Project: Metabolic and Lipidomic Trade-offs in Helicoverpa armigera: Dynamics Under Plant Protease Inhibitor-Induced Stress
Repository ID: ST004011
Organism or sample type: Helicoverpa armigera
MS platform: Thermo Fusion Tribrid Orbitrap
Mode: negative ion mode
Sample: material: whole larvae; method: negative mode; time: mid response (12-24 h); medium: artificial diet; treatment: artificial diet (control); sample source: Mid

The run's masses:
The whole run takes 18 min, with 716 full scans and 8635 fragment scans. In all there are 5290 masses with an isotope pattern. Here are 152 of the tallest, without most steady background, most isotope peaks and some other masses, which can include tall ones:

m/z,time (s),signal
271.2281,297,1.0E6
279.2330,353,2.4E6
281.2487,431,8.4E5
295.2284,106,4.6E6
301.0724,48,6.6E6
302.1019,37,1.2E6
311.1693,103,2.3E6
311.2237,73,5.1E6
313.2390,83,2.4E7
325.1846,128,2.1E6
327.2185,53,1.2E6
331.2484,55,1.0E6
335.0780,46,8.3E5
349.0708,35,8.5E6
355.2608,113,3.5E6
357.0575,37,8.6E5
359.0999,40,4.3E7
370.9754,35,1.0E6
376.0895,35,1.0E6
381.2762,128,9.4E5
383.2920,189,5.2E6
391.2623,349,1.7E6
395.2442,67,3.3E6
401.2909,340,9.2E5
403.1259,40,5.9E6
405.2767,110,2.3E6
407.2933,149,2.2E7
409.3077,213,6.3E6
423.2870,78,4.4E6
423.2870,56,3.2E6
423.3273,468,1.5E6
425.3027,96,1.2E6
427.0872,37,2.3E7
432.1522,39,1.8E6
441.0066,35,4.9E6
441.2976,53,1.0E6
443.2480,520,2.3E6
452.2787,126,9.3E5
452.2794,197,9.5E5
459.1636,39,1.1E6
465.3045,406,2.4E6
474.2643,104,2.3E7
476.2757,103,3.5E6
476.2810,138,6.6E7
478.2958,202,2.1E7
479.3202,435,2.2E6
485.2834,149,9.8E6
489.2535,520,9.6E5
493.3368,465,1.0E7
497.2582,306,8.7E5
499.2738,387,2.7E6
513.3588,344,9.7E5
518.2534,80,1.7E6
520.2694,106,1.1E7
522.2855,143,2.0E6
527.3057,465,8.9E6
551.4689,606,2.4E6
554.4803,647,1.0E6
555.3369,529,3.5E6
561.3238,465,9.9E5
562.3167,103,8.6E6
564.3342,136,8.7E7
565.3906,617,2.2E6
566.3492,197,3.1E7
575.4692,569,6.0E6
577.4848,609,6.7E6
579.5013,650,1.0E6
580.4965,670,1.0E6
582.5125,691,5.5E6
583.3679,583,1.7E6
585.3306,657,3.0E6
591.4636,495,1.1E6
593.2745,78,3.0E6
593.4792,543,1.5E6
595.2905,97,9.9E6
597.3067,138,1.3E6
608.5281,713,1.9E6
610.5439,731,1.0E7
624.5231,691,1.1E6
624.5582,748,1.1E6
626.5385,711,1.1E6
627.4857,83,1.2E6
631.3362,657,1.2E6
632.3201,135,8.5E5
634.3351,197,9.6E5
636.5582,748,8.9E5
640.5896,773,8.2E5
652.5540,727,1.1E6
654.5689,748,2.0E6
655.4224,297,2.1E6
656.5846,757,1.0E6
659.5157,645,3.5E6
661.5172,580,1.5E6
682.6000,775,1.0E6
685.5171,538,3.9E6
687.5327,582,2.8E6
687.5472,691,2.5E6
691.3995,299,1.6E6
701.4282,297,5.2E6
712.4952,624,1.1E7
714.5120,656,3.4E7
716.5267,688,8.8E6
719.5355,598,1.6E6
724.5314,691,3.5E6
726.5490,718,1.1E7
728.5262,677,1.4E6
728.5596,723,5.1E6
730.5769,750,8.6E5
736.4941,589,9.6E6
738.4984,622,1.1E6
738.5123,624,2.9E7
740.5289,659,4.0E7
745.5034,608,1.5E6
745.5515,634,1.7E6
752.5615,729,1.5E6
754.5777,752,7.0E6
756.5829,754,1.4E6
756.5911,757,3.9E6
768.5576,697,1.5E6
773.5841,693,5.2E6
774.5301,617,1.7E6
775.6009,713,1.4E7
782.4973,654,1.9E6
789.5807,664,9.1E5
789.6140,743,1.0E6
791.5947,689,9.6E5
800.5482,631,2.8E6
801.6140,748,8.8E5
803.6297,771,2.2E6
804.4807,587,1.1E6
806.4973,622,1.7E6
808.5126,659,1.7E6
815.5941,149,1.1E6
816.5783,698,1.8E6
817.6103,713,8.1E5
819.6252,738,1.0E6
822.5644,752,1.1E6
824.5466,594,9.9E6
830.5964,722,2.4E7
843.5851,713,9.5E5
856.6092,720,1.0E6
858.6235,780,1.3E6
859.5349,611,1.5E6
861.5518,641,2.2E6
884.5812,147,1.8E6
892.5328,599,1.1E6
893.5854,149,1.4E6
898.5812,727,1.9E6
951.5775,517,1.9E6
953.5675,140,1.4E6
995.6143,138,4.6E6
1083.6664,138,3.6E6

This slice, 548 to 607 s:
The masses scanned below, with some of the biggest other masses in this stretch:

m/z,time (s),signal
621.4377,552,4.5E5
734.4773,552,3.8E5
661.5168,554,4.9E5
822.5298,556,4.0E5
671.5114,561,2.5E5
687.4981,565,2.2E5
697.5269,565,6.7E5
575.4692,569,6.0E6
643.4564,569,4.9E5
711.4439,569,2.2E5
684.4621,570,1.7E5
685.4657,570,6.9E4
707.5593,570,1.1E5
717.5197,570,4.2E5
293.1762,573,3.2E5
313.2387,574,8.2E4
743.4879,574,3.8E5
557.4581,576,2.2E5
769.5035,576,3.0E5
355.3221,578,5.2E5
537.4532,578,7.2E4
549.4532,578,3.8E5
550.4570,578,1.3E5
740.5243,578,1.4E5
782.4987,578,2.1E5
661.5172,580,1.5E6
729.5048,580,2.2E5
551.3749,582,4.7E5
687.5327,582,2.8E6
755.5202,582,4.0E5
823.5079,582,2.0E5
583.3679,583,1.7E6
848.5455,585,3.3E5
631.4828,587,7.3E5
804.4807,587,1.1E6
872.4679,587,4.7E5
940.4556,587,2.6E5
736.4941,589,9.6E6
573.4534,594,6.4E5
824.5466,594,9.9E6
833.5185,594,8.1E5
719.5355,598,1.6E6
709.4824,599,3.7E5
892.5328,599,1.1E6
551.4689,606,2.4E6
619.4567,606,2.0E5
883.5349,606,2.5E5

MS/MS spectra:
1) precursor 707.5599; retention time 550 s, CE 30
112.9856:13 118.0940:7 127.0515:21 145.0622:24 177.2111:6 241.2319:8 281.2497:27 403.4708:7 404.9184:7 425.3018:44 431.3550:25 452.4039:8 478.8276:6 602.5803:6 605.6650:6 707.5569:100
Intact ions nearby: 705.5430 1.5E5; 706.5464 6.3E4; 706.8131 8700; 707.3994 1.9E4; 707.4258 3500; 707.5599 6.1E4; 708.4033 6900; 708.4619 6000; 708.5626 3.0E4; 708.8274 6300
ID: Best ion formula, uncertain: C41H75N2O7-. Likely class: Carboxylic acids and derivatives.
Peak assignments: 707.5569 precursor | 452.4039 C32H52O-• | 431.3550 C28H47O3- | 425.3018 C23H41N2O5- | 281.2497 C18H33O2- | 145.0622 C5H9N2O3- | 127.0515 C5H7N2O2-

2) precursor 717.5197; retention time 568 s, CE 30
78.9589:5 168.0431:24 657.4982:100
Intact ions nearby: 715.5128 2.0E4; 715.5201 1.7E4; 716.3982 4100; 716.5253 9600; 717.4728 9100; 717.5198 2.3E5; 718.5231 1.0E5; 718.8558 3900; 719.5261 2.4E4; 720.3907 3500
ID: Composition C38H74N2O8P-; not identified further. Likely class: Sphingolipids.
Peak assignments: 657.4982 C36H70N2O6P- (loss of C2H4O2) | 168.0431 C4H11NO4P- | 78.9589 O3P-

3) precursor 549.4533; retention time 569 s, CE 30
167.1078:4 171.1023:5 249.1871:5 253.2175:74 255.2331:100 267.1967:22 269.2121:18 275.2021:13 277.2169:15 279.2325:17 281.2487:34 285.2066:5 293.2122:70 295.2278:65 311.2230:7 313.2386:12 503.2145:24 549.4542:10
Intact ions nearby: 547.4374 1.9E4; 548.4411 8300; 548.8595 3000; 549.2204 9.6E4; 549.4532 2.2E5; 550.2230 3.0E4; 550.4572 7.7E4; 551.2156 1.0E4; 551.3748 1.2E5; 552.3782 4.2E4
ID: Ion C34H61O5-, likely [M-H]- of C34H62O5; structure open. Likely class: Fatty Acyls.
Structure candidates for C34H62O5 [M-H]-, most likely first: 0.06 CCCCCCCC(CCCCCCCC(=O)O)OC(=O)CCCCCCCC=CCC=CCCCCCO (in silico) | 0.05 CCCCCC=CCC(O)C(CCCCCCCC(=O)O)OC(=O)CCCCCCCC=CCCCCCC (in silico) | 0.89 something else
Peak assignments: 549.4542 precursor | 313.2386 C18H33O4- | 311.2230 C18H31O4- | 295.2278 C18H31O3- | 293.2122 C18H29O3- | 285.2066 C16H29O4- | 281.2487 C18H33O2- | 279.2325 C18H31O2- | 277.2169 C18H29O2- | 275.2021 C18H27O2- | 269.2121 C16H29O3- | 267.1967 C16H27O3- | 255.2331 C16H31O2- | 253.2175 C16H29O2- | 249.1871 C16H25O2- | 171.1023 C9H15O3- | 167.1078 C10H15O2-

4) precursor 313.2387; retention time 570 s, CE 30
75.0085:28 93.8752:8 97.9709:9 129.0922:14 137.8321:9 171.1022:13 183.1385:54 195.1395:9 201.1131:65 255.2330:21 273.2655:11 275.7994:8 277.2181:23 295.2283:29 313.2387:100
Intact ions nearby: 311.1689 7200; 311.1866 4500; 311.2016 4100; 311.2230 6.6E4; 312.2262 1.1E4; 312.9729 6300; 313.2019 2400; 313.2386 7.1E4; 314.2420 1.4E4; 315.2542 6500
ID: Composition C18H33O4-; not identified further. Likely class: Fatty Acyls. May be an in-source fragment.
Peak assignments: 313.2387 precursor | 295.2283 C18H31O3- (loss of H2O) | 277.2181 C18H29O2- (loss of 2 H2O) | 255.2330 C16H31O2- (loss of C2H2O2) | 201.1131 C10H17O4- | 195.1395 C12H19O2- | 183.1385 C11H19O2- | 171.1022 C9H15O3- | 129.0922 C7H13O2- | 75.0085 C2H3O3-

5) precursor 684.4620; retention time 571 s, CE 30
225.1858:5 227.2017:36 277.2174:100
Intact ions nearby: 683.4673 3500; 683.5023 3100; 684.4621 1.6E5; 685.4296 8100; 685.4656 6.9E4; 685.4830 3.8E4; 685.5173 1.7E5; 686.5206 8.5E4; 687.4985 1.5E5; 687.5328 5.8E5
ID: phosphatidylethanolamine; PE 14:0_18:3; C37H68NO8P; [M-H]-.
Peak assignments: 277.2174 C18H29O2- | 227.2017 C14H27O2- | 225.1858 C14H25O2-

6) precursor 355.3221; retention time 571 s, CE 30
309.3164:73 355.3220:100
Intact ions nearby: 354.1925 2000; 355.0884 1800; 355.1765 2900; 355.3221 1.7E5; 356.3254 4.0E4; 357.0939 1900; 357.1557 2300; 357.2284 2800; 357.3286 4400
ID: Composition C22H43O3-; not identified further. Likely class: Fatty Acyls.
Peak assignments: 355.3220 precursor | 309.3164 C21H41O- (loss of CH2O2)

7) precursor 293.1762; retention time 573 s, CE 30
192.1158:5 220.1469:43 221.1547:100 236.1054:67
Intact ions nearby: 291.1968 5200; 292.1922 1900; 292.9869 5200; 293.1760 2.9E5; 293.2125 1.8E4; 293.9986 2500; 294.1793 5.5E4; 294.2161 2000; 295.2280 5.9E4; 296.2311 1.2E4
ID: The ion is best explained as C17H25O4-.
Peak assignments: 236.1054 C13H16O4-• | 221.1547 C14H21O2- (loss of C3H4O2) | 220.1469 C14H20O2-•

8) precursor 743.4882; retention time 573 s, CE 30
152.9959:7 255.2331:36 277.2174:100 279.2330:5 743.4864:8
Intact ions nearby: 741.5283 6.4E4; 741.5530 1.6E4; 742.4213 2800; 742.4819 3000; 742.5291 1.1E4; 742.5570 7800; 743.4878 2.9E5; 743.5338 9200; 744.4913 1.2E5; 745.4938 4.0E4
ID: Lipid: PG 16:0_18:3 (C40H73O10P, [M-H]-).
Peak assignments: 743.4864 precursor | 279.2330 C18H31O2- | 277.2174 C18H29O2- | 255.2331 C16H31O2- | 152.9959 C3H6O5P-

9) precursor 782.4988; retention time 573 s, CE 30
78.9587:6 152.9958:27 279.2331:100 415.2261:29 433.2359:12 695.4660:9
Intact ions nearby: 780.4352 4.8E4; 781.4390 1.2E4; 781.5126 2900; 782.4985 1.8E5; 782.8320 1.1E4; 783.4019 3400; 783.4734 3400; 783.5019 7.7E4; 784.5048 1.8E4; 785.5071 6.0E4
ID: Fragments are those of a phosphatidylserine. Mass fits PS 18:2_18:2, C42H74NO10P, as [M-H]-.
Peak assignments: 695.4660 C39H68O8P- (loss of C3H5NO2) | 433.2359 C21H38O7P- | 279.2331 C18H31O2- | 152.9958 C3H6O5P- | 78.9587 O3P-

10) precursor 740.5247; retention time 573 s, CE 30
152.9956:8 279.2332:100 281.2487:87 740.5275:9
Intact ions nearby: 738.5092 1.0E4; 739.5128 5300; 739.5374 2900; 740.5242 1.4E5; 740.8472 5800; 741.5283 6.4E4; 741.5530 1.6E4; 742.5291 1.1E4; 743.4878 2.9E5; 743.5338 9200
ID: Ion C41H75NO8P-, likely [M-H]- of C41H76NO8P; structure open. Likely class: Glycerophospholipids.
Peak assignments: 740.5275 precursor | 281.2487 C18H33O2- | 279.2332 C18H31O2- | 152.9956 C3H6O5P-

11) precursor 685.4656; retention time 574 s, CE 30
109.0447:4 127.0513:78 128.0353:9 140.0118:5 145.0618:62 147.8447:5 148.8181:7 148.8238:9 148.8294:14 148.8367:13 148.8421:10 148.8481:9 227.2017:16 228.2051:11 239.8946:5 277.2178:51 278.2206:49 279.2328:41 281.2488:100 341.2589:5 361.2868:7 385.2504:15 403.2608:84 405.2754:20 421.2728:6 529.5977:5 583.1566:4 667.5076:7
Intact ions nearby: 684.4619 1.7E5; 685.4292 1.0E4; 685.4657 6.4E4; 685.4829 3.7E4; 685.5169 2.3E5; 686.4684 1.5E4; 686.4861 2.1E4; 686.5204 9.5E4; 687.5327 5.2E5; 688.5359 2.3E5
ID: Likely the lipid PE 32:3 (C37H68NO8P, [M-H]-). The selected precursor is its M+1 isotope peak. The spectrum may be mixed.

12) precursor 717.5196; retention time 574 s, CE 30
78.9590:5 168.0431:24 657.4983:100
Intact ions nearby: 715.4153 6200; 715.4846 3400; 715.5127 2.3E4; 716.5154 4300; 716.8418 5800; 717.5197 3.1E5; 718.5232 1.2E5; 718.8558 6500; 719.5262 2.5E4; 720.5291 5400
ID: Composition C38H74N2O8P-; not identified further. Likely class: Sphingolipids.
Peak assignments: 657.4983 C36H70N2O6P- (loss of C2H4O2) | 168.0431 C4H11NO4P- | 78.9590 O3P-

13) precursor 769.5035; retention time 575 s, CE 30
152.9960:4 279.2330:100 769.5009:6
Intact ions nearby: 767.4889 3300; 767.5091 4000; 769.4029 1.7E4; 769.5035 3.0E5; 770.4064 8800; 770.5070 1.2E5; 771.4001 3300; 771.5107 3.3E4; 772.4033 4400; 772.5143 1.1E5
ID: The fragments point to phosphatidylglycerol (or its isomer BMP): PG 18:2_18:2, C42H75O10P, [M-H]-.
Peak assignments: 769.5009 precursor | 279.2330 C18H31O2- | 152.9960 C3H6O5P-

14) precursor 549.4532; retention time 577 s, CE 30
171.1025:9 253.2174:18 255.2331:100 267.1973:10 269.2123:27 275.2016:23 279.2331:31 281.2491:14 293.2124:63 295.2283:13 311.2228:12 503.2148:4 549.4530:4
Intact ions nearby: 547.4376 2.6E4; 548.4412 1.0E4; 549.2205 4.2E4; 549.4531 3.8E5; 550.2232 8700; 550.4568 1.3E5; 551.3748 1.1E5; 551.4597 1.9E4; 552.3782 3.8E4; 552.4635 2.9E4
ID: Composition C34H61O5-; not identified further. Likely class: Fatty Acyls.
Peak assignments: 549.4530 precursor | 311.2228 C18H31O4- | 295.2283 C18H31O3- | 293.2124 C18H29O3- | 281.2491 C18H33O2- | 279.2331 C18H31O2- | 275.2016 C18H27O2- | 269.2123 C16H29O3- | 267.1973 C16H27O3- | 255.2331 C16H31O2- | 253.2174 C16H29O2- | 171.1025 C9H15O3-

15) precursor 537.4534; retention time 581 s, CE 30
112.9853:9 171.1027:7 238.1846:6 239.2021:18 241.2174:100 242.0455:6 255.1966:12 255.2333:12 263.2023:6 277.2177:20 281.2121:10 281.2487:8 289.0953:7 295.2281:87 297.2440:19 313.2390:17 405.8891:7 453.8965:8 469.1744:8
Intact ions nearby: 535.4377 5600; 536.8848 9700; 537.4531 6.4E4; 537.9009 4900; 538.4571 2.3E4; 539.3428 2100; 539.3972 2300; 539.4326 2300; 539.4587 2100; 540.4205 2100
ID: Composition C33H61O5-; not identified further. Likely class: Fatty Acyls.
Peak assignments: 313.2390 C18H33O4- | 297.2440 C18H33O3- | 295.2281 C18H31O3- | 281.2487 C18H33O2- | 281.2121 C17H29O3- | 277.2177 C18H29O2- | 263.2023 C17H27O2- | 255.2333 C16H31O2- | 255.1966 C15H27O3- | 241.2174 C15H29O2- | 239.2021 C15H27O2- | 171.1027 C9H15O3-

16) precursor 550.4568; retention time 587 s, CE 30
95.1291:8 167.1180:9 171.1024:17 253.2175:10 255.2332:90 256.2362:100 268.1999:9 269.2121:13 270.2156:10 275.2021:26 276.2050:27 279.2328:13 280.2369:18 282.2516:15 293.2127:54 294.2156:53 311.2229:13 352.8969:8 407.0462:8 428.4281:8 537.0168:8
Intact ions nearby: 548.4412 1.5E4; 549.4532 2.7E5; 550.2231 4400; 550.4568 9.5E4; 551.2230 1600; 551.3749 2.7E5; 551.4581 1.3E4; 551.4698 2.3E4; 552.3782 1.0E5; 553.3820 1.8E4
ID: Ion C34H61O5-, likely [M-H]- of C34H62O5; structure open. The selected precursor is its M+1 isotope peak.

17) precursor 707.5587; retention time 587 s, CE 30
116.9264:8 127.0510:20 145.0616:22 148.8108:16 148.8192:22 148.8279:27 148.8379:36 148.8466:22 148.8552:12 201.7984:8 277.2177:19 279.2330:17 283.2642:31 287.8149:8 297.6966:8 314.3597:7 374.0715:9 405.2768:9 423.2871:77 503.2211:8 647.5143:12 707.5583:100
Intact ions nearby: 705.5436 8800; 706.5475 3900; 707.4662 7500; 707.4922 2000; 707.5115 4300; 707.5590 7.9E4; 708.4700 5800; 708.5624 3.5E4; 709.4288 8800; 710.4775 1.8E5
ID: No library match. No formula scored well.

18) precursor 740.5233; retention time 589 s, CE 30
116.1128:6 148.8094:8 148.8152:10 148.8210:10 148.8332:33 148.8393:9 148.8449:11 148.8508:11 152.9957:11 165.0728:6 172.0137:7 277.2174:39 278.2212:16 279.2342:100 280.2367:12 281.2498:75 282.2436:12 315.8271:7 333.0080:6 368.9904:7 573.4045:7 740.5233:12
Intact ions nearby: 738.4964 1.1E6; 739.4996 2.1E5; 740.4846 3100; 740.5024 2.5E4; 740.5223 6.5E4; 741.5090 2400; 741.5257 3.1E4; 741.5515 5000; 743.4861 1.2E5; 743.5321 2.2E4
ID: Ion C41H75NO8P-, likely [M-H]- of C41H76NO8P; structure open. Likely class: Glycerophospholipids. This scan alone may not settle the call.
Peak assignments: 740.5233 precursor | 282.2436 C17H32NO2- | 281.2498 C18H33O2- | 279.2342 C18H31O2- | 277.2174 C18H29O2- | 152.9957 C3H6O5P-

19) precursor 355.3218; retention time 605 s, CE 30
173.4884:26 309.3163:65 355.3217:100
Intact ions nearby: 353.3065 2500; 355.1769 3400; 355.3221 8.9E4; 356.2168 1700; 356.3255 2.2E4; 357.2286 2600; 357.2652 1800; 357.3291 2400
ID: Composition C22H43O3-; not identified further. This scan alone may not settle the call.
Peak assignments: 355.3217 precursor | 309.3163 C21H41O- (loss of CH2O2)

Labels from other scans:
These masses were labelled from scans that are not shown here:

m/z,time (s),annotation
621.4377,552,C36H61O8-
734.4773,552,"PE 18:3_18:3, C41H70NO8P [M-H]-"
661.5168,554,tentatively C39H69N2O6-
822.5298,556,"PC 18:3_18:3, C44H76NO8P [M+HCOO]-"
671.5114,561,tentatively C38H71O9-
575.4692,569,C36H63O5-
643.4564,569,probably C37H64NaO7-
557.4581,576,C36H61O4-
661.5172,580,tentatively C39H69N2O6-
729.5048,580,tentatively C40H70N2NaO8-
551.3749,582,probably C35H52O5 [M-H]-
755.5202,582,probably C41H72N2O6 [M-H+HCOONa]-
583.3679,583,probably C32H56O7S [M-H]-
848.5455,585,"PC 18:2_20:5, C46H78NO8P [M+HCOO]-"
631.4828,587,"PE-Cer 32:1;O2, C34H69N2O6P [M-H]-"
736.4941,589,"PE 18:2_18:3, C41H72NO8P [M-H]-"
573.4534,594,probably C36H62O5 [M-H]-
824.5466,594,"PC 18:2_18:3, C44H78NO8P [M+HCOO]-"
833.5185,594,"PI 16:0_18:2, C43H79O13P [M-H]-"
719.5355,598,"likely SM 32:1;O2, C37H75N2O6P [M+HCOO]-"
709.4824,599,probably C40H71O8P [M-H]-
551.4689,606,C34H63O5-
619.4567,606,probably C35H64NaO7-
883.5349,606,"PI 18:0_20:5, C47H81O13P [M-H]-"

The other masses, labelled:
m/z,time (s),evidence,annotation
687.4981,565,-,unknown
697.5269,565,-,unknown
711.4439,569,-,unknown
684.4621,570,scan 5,"PE 14:0_18:3, C37H68NO8P [M-H]-"
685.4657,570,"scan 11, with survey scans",probably an isotope peak of 684.4621
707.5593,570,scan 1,tentatively C41H75N2O7-
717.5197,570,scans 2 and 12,C38H74N2O8P-
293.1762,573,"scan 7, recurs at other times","C17H25O4- (perhaps background, or a peak's tail)"
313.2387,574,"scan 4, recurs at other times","C18H33O4- (perhaps background, or a peak's tail)"
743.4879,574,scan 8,"PG 16:0_18:3 or its isomer BMP, C40H73O10P [M-H]-"
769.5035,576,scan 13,"PG 18:2_18:2 or its isomer BMP, C42H75O10P [M-H]-"
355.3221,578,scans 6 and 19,C22H43O3-
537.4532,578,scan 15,C33H61O5-
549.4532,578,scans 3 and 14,probably C34H62O5 [M-H]-
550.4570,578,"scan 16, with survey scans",probably an isotope peak of 549.4532
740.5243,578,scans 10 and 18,probably C41H76NO8P [M-H]-
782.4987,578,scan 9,"PS 18:2_18:2, C42H74NO10P [M-H]-"
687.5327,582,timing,probably [M-H]- of the molecule that gives 755.5202 (C41H72N2O6)
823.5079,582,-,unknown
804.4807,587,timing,probably [M-H+HCOONa]- of the molecule that gives 736.4941 (PE 18:2_18:3)
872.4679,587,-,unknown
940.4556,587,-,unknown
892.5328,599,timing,probably [M+HCOO+HCOONa]- of the molecule that gives 824.5466 (PC 18:2_18:3)

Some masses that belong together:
- At 582 s, 2 masses probably come from one molecule, C41H72N2O6: 755.5202 [M-H+HCOONa]- and 687.5327 [M-H]-.
- At 589 s, 2 masses probably come from one molecule, PE 18:2_18:3 (C41H72NO8P): 736.4941 [M-H]- and 804.4807 [M-H+HCOONa]-.
- At 594 s, 2 masses probably come from one molecule, PC 18:2_18:3 (C44H78NO8P): 824.5466 [M+HCOO]- and 892.5328 [M+HCOO+HCOONa]-.